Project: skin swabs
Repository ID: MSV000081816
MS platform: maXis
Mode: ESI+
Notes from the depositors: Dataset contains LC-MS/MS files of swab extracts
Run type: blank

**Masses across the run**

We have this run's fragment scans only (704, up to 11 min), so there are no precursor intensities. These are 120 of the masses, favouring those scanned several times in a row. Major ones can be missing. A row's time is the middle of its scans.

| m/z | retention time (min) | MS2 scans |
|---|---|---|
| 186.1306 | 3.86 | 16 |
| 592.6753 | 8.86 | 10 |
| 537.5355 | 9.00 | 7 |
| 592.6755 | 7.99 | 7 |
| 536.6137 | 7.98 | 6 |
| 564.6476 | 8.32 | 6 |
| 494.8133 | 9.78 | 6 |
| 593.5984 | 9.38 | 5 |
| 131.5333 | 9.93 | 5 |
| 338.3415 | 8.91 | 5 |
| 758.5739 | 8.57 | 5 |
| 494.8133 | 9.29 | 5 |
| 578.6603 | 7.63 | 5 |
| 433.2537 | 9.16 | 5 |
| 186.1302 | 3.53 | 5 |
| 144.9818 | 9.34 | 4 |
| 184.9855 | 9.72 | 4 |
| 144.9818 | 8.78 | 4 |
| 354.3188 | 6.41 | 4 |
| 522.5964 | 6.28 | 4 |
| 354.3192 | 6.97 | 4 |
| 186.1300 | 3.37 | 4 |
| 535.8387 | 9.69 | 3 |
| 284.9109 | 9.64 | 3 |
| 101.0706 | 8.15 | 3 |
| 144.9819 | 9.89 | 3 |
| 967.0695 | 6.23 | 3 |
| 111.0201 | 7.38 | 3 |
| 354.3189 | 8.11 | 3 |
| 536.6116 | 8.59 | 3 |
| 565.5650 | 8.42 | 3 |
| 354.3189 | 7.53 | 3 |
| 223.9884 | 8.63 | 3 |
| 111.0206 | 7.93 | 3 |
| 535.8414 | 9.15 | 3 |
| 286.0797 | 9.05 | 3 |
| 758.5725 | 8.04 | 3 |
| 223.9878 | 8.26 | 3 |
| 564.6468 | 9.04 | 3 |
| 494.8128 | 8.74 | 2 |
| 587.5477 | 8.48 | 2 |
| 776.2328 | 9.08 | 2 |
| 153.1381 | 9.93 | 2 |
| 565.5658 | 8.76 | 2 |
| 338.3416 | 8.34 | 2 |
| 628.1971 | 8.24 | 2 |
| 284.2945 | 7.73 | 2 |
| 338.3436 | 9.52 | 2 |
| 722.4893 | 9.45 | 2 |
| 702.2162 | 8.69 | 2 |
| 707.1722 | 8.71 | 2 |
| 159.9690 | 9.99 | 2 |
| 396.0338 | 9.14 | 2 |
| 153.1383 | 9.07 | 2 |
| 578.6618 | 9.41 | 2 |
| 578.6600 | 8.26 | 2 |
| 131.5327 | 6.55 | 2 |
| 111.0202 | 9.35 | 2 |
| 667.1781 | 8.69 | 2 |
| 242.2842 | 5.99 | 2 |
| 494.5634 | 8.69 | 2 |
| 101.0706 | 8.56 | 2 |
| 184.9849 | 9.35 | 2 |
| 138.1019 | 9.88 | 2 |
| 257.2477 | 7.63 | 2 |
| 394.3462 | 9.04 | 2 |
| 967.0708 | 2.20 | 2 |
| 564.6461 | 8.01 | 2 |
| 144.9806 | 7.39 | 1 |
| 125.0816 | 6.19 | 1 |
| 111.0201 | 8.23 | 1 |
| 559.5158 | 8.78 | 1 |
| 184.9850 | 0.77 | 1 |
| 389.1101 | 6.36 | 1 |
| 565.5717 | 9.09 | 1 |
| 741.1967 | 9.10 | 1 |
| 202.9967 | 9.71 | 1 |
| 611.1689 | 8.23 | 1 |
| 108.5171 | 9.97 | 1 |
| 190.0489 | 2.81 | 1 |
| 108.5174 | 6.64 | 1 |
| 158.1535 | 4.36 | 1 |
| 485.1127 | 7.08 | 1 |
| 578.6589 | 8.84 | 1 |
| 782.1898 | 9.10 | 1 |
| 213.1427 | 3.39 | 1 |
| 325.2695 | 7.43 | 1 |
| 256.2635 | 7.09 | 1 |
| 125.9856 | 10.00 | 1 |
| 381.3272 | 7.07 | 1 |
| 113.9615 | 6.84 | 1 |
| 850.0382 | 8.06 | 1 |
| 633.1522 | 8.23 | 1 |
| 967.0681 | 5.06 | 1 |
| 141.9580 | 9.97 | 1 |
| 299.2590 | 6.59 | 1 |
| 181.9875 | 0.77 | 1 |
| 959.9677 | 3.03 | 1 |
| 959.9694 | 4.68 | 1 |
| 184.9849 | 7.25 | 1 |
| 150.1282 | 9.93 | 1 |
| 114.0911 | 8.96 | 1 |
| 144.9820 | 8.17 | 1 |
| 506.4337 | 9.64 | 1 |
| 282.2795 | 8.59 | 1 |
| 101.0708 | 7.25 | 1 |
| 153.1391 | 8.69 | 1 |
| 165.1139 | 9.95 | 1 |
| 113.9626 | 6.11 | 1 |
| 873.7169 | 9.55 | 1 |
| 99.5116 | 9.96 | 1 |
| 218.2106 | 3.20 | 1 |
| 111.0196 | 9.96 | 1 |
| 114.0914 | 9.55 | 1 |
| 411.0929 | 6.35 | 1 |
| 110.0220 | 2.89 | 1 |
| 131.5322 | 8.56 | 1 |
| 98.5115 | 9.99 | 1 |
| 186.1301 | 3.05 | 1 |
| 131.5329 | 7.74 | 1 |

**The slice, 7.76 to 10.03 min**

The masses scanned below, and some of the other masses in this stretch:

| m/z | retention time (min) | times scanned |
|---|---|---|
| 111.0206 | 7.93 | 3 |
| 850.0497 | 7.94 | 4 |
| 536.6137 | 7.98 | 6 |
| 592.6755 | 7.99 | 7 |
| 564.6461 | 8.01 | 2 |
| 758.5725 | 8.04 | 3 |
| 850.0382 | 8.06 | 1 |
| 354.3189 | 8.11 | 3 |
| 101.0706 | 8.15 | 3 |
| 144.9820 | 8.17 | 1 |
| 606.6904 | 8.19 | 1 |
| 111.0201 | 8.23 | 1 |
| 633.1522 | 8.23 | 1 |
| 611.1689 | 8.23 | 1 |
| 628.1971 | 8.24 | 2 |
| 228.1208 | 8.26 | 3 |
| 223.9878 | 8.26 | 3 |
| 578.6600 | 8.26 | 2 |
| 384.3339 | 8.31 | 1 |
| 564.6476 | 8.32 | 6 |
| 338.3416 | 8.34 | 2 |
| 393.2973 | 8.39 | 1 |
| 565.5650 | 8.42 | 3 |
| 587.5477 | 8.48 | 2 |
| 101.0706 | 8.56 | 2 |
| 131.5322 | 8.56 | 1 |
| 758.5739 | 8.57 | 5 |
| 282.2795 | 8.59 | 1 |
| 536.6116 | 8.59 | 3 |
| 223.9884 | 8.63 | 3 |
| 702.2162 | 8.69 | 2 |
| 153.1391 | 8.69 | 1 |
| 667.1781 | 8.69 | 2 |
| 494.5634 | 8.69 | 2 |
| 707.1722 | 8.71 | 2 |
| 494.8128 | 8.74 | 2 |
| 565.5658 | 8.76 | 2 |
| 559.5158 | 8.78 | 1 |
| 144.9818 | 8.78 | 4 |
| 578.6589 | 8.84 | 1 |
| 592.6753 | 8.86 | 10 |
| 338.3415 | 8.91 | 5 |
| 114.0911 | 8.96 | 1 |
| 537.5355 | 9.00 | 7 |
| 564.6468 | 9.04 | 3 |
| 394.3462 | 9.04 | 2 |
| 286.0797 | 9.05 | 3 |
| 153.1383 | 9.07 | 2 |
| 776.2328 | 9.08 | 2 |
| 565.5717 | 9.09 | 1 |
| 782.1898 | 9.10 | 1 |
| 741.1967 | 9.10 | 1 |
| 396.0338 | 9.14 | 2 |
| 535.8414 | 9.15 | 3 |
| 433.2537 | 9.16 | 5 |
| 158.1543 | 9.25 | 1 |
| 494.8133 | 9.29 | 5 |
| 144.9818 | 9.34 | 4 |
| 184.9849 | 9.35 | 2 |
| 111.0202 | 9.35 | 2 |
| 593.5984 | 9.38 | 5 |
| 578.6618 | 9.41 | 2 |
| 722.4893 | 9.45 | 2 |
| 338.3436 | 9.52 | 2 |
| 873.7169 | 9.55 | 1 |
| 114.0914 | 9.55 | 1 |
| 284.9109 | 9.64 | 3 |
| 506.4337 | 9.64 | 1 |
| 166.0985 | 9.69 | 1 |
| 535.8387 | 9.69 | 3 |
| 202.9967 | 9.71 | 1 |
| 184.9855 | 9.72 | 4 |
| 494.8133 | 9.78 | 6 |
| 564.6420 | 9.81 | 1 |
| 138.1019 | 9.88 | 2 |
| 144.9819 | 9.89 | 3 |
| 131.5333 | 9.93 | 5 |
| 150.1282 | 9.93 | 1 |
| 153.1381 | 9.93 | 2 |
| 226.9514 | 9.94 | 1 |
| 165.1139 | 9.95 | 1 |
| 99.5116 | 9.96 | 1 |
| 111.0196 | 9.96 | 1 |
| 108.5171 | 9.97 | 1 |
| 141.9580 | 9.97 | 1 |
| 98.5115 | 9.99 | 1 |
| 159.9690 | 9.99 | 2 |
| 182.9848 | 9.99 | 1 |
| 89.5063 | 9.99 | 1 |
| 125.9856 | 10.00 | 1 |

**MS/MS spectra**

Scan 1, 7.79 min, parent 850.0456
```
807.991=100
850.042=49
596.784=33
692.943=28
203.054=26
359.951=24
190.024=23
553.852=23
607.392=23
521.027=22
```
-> Neutral losses: C3H6 to 807.991.

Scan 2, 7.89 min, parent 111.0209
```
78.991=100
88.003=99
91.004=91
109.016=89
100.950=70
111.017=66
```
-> Ion formula probably C2H8O3P+. This scan alone may not settle the call. Much of the strong signal is not assigned to this ion.

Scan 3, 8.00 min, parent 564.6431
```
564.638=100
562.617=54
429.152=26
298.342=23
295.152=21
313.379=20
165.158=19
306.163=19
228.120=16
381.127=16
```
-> The ion is C39H82N+. This scan alone may not settle the call. Much of the strong signal is not assigned to this ion.

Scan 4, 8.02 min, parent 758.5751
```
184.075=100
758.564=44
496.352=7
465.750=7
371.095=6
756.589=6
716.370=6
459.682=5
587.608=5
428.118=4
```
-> C42H81NO8P+; most likely C42H80NO8P as [M+H]+. No structure assigned. This scan alone may not settle the call. (p = 0.76).
Peaks: 496.352: C28H51NO4P+; 587.608: C41H79O+; 758.564: precursor

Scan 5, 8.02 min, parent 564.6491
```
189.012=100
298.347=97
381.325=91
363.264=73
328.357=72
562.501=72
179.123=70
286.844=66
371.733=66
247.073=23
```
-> Ion formula probably C39H82N+. This scan alone may not settle the call.

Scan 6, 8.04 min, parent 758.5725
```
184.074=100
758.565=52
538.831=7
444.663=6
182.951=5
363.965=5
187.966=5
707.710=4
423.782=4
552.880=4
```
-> Lipid: PC 34:2 (C42H80NO8P, [M+H]+).

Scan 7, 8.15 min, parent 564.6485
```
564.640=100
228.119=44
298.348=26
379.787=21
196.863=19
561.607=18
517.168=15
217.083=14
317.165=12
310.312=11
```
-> Ion formula probably C39H82N+. This scan alone may not settle the call. Much of the strong signal is not assigned to this ion.

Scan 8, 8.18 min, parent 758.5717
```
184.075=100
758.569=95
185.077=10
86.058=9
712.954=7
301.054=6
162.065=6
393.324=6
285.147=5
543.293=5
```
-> Lipid: PC 34:2 (C42H80NO8P, [M+H]+).
Peaks: 86.058: C4H8NO+; 758.569: precursor

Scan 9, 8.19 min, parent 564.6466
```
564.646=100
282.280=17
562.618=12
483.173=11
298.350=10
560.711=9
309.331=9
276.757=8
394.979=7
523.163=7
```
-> Ion formula probably C39H82N+. This scan alone may not settle the call.

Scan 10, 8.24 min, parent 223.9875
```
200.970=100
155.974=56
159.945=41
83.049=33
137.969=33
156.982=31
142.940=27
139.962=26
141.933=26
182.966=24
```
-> Likely inorganic or metal-containing ion. This scan alone may not settle the call. (p = 0.78)

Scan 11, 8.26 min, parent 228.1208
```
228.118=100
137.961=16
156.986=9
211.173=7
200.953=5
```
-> Ion formula probably C9H19NNaO4+. Another ion of the same compound would help confirm this.

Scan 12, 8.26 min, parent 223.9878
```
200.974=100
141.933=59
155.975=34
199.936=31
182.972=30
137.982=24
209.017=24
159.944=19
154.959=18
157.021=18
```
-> Likely inorganic or metal-containing ion. This scan alone may not settle the call. (p = 0.77)

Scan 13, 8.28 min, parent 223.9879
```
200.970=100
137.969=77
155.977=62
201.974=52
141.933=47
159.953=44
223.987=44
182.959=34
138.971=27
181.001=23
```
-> Likely inorganic or metal-containing ion. This scan alone may not settle the call. (p = 0.67)

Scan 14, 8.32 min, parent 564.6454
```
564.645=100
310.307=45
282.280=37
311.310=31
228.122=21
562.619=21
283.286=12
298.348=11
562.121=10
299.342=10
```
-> The ion is C39H82N+. This scan alone may not settle the call. Much of the strong signal is not assigned to this ion.

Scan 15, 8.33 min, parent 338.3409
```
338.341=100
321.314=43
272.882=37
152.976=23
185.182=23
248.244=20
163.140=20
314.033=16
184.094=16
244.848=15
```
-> The ion is C22H44NO+. This scan alone may not settle the call. Much of the strong signal is not assigned to this ion.

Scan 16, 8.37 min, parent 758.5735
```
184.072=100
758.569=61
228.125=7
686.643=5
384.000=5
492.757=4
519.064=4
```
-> C42H81NO8P+; most likely C42H80NO8P as [M+H]+. No structure assigned. (p = 0.81).
Peaks: 184.072: C5H15NO4P+; 228.125: C11H18NO4+; 758.569: precursor

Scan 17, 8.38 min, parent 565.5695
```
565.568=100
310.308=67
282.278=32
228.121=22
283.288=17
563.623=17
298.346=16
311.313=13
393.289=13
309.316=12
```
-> The ion is C36H73N2O2+. This scan alone may not settle the call.

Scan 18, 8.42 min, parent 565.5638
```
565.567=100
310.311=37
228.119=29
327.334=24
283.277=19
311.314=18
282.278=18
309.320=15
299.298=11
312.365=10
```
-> Likely N-[2-(hexadecanoylamino)ethyl]octadecanamide, CCCCCCCCCCCCCCCCCC(=O)NCCNC(=O)CCCCCCCCCCCCCCC or a close isomer (C36H72N2O2, [M+H]+). (p = 0.74). Class: Fatty Acyls. This scan alone may not settle the call.
Peaks: 282.278: C18H36NO+; 283.277: C17H35N2O+; 310.311: C20H40NO+; 312.365: C21H46N+; 327.334: C20H43N2O+; 565.567: precursor

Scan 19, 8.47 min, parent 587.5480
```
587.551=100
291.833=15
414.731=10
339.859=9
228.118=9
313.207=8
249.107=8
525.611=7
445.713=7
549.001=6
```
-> Comes out with scan 18, and together they fit one molecule, C36H72N2O2, as [M+H]+ there and [M+Na]+ here. The ion is then C36H72N2NaO2+.

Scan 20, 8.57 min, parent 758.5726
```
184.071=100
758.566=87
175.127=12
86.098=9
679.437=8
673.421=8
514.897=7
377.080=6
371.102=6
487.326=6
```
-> phosphatidylcholine; PC 34:2; C42H80NO8P; [M+H]+.

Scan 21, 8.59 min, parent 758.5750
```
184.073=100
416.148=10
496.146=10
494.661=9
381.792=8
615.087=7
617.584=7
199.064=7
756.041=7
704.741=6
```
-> A weak lead: PC 34:2, C42H80NO8P, [M+H]+. This scan alone may not settle the call. (p = 0.69).
Peaks: 184.073: C5H15NO4P+

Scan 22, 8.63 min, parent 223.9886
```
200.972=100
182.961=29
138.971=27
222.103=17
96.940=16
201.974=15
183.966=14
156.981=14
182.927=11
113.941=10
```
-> Likely inorganic or metal-containing ion. This scan alone may not settle the call. (p = 0.77)

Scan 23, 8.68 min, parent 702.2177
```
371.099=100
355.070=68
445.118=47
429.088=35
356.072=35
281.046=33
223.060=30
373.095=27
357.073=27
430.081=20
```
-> Likely siloxane background ion. (p = 0.95)

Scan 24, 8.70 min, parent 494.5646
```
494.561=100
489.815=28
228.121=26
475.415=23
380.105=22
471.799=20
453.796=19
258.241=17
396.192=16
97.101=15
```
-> Ion formula probably C34H72N+. This scan alone may not settle the call. Much of the strong signal is not assigned to this ion.

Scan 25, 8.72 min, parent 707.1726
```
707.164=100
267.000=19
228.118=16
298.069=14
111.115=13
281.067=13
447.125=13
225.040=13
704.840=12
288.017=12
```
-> Not annotated.

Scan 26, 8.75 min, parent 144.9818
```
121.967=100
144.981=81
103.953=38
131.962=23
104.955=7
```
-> Probably not a sample metabolite as such: iron adduct ion, FeC3H7NO2+. This scan alone may not settle the call. (p = 0.86)

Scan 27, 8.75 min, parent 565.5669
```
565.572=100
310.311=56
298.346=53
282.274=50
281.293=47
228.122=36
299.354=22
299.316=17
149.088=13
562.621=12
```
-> The ion is C36H73N2O2+. This scan alone may not settle the call.

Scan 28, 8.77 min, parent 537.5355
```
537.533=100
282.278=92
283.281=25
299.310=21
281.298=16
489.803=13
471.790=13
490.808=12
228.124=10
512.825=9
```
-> Ion formula probably C34H69N2O2+. (p = 0.57).
Structure candidates for C34H68N2O2 [M+H]+, most likely first: 29% N-[2-(hexadecanoylamino)ethyl]hexadecanamide, CCCCCCCCCCCCCCCC(=O)NCCNC(=O)CCCCCCCCCCCCCCC; 71% none of these
Peaks: 281.298: C18H37N2+; 282.278: C18H36NO+; 537.533: precursor

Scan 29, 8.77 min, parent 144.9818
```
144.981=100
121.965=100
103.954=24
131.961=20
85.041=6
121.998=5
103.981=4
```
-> Likely inorganic or metal-containing ion. (p = 0.80)

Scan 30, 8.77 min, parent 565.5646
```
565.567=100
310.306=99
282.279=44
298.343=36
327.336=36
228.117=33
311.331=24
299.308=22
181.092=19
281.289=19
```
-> Ion formula probably C36H73N2O2+. (p = 0.57).
Structure candidates for C36H72N2O2 [M+H]+, most likely first: 38% N-[2-(hexadecanoylamino)ethyl]octadecanamide, CCCCCCCCCCCCCCCCCC(=O)NCCNC(=O)CCCCCCCCCCCCCCC; 6% N-[4-(hexadecanoylamino)butyl]hexadecanamide, CCCCCCCCCCCCCCCC(=O)NCCCCNC(=O)CCCCCCCCCCCCCCC; 56% none of these
Peaks: 282.279: C18H36NO+; 298.343: C20H44N+; 299.308: C18H39N2O+; 310.306: C20H40NO+; 311.331: C21H43O+; 327.336: C20H43N2O+; 565.567: precursor

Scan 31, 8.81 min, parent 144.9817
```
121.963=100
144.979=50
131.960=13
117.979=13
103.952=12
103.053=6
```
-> Likely inorganic or metal-containing ion. (p = 0.80)

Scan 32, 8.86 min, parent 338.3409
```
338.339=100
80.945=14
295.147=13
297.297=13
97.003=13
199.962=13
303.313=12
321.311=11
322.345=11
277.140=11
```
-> Ion formula probably C22H44NO+. This scan alone may not settle the call.

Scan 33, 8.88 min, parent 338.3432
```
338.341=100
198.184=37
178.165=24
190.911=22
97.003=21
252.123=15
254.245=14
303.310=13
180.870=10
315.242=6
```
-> Ion formula probably C22H44NO+. This scan alone may not settle the call.

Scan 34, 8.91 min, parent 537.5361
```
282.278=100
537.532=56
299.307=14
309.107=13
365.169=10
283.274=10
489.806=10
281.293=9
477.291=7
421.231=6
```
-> Ion formula probably C34H69N2O2+. (p = 0.54).
Structure candidates for C34H68N2O2 [M+H]+, most likely first: 38% N-[2-(hexadecanoylamino)ethyl]hexadecanamide, CCCCCCCCCCCCCCCC(=O)NCCNC(=O)CCCCCCCCCCCCCCC; 62% none of these
Peaks: 281.293: C18H37N2+; 282.278: C18H36NO+; 283.274: C17H35N2O+; 299.307: C18H39N2O+; 537.532: precursor

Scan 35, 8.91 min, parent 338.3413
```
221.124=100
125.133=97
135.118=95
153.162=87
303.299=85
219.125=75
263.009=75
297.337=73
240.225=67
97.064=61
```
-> Not annotated.

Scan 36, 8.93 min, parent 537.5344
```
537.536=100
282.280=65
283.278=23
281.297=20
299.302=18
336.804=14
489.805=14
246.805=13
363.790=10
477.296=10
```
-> Ion formula probably C34H69N2O2+.

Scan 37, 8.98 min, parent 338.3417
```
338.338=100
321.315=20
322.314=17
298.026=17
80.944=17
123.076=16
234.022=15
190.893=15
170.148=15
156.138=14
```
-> Ion formula probably C22H44NO+. This scan alone may not settle the call.

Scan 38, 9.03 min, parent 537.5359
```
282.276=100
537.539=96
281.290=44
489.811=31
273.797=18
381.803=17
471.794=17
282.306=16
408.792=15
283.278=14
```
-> Ion formula probably C34H69N2O2+. This scan alone may not settle the call.

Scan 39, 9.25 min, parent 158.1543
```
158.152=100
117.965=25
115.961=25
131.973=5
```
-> Ion formula probably C9H20NO+. This scan alone may not settle the call.

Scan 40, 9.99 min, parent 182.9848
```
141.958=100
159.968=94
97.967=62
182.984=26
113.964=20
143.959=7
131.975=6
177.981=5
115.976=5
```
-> Likely inorganic or metal-containing ion. (p = 0.80)

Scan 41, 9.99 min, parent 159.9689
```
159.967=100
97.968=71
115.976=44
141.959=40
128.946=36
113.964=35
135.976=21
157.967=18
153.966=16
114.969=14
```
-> Likely inorganic or metal-containing ion. This scan alone may not settle the call. (p = 0.77)

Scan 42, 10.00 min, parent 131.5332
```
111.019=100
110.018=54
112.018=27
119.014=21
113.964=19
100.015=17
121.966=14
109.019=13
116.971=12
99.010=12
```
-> Likely inorganic or metal-containing ion. This scan alone may not settle the call. (p = 0.74)

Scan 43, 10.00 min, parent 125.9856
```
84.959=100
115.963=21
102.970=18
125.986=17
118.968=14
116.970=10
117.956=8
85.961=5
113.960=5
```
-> Likely inorganic or metal-containing ion. (p = 0.80)

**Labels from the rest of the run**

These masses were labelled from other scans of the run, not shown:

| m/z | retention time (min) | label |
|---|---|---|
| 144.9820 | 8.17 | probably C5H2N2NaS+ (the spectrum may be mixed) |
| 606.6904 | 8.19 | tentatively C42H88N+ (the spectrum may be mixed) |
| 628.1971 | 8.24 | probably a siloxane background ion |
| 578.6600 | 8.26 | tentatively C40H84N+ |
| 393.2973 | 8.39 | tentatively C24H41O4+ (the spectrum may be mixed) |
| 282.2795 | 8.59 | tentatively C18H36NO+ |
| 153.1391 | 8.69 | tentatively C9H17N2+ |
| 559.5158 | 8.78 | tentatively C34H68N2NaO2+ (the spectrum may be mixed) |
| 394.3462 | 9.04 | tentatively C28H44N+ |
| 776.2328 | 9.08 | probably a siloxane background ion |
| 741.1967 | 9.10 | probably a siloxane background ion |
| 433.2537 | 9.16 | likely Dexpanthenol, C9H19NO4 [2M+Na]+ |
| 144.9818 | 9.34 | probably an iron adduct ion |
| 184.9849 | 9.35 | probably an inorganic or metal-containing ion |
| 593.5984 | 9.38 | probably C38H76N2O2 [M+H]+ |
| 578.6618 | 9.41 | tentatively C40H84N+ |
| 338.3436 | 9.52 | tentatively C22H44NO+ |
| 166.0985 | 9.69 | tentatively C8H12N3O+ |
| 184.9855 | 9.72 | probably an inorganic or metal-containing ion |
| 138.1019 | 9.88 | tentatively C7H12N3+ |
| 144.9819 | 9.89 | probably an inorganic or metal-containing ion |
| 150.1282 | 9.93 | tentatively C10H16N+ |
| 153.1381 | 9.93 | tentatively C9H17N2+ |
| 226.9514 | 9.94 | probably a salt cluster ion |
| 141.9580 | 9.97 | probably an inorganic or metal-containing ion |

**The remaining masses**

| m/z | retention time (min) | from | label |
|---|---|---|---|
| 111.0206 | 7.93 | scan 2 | tentatively C2H8O3P+ (the spectrum may be mixed) |
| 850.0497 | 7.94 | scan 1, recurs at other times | no label (perhaps background, or a peak's tail) |
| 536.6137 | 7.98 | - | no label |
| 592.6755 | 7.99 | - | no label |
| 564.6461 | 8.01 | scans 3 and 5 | probably C39H82N+ (the spectrum may be mixed) |
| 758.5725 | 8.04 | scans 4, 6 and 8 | PC 34:2, C42H80NO8P [M+H]+ |
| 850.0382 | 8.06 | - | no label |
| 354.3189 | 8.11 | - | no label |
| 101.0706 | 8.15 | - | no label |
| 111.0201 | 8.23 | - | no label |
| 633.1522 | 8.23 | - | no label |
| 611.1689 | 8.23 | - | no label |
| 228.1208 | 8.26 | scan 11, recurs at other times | tentatively C9H19NNaO4+ (perhaps background, or a peak's tail) |
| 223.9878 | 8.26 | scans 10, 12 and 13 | probably an inorganic or metal-containing ion |
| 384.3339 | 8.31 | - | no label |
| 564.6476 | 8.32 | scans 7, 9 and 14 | tentatively C39H82N+ (the spectrum may be mixed) |
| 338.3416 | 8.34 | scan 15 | probably C22H44NO+ (the spectrum may be mixed) |
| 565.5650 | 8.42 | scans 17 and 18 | likely N-[2-(hexadecanoylamino)ethyl]octadecanamide or an isomer, C36H72N2O2 [M+H]+, usually a lab contaminant |
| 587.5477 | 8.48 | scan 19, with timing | probably [M+Na]+ of the molecule that gives 565.5650 (likely N-[2-(hexadecanoylamino)ethyl]octadecanamide or an isomer), usually a lab contaminant |
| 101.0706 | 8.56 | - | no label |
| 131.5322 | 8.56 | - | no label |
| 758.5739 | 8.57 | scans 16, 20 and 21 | PC 34:2, C42H80NO8P [M+H]+ |
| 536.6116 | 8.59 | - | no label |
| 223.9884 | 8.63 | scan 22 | probably an inorganic or metal-containing ion |
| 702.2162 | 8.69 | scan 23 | probably a siloxane background ion |
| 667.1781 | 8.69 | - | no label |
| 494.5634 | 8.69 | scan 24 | tentatively C34H72N+ (the spectrum may be mixed) |
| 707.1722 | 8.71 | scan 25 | no label |
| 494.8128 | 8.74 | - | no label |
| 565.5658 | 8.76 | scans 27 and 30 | probably C36H73N2O2+ |
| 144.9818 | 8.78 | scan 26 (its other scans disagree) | probably an iron adduct ion |
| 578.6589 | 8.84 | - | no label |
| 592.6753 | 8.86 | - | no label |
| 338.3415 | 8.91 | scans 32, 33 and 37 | tentatively C22H44NO+ |
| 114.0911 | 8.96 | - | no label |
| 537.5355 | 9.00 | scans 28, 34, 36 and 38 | tentatively C34H69N2O2+ |
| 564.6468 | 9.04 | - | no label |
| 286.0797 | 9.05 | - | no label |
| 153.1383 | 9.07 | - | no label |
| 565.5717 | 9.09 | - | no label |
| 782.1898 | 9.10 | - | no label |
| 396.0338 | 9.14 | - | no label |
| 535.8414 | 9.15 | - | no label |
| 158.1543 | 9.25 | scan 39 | tentatively C9H20NO+ |
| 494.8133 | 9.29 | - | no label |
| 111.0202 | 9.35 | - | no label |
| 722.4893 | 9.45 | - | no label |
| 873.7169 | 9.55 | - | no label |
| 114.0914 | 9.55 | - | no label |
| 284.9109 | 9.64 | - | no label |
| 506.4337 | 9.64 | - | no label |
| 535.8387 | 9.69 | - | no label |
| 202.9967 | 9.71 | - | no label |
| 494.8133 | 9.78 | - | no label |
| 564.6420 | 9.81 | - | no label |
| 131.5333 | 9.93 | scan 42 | probably an inorganic or metal-containing ion |
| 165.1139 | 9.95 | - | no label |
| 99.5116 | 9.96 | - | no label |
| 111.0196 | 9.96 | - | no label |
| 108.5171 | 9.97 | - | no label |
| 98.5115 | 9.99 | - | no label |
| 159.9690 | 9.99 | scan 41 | probably an inorganic or metal-containing ion |
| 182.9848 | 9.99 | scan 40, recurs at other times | probably an inorganic or metal-containing ion (perhaps background, or a peak's tail) |
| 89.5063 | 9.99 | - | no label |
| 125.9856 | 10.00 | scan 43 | probably an inorganic or metal-containing ion |

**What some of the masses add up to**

- At 8.42 min, 2 masses probably come from one molecule, likely N-[2-(hexadecanoylamino)ethyl]octadecanamide or an isomer (C36H72N2O2), usually a lab contaminant: 565.5650 [M+H]+ and 587.5477 [M+Na]+.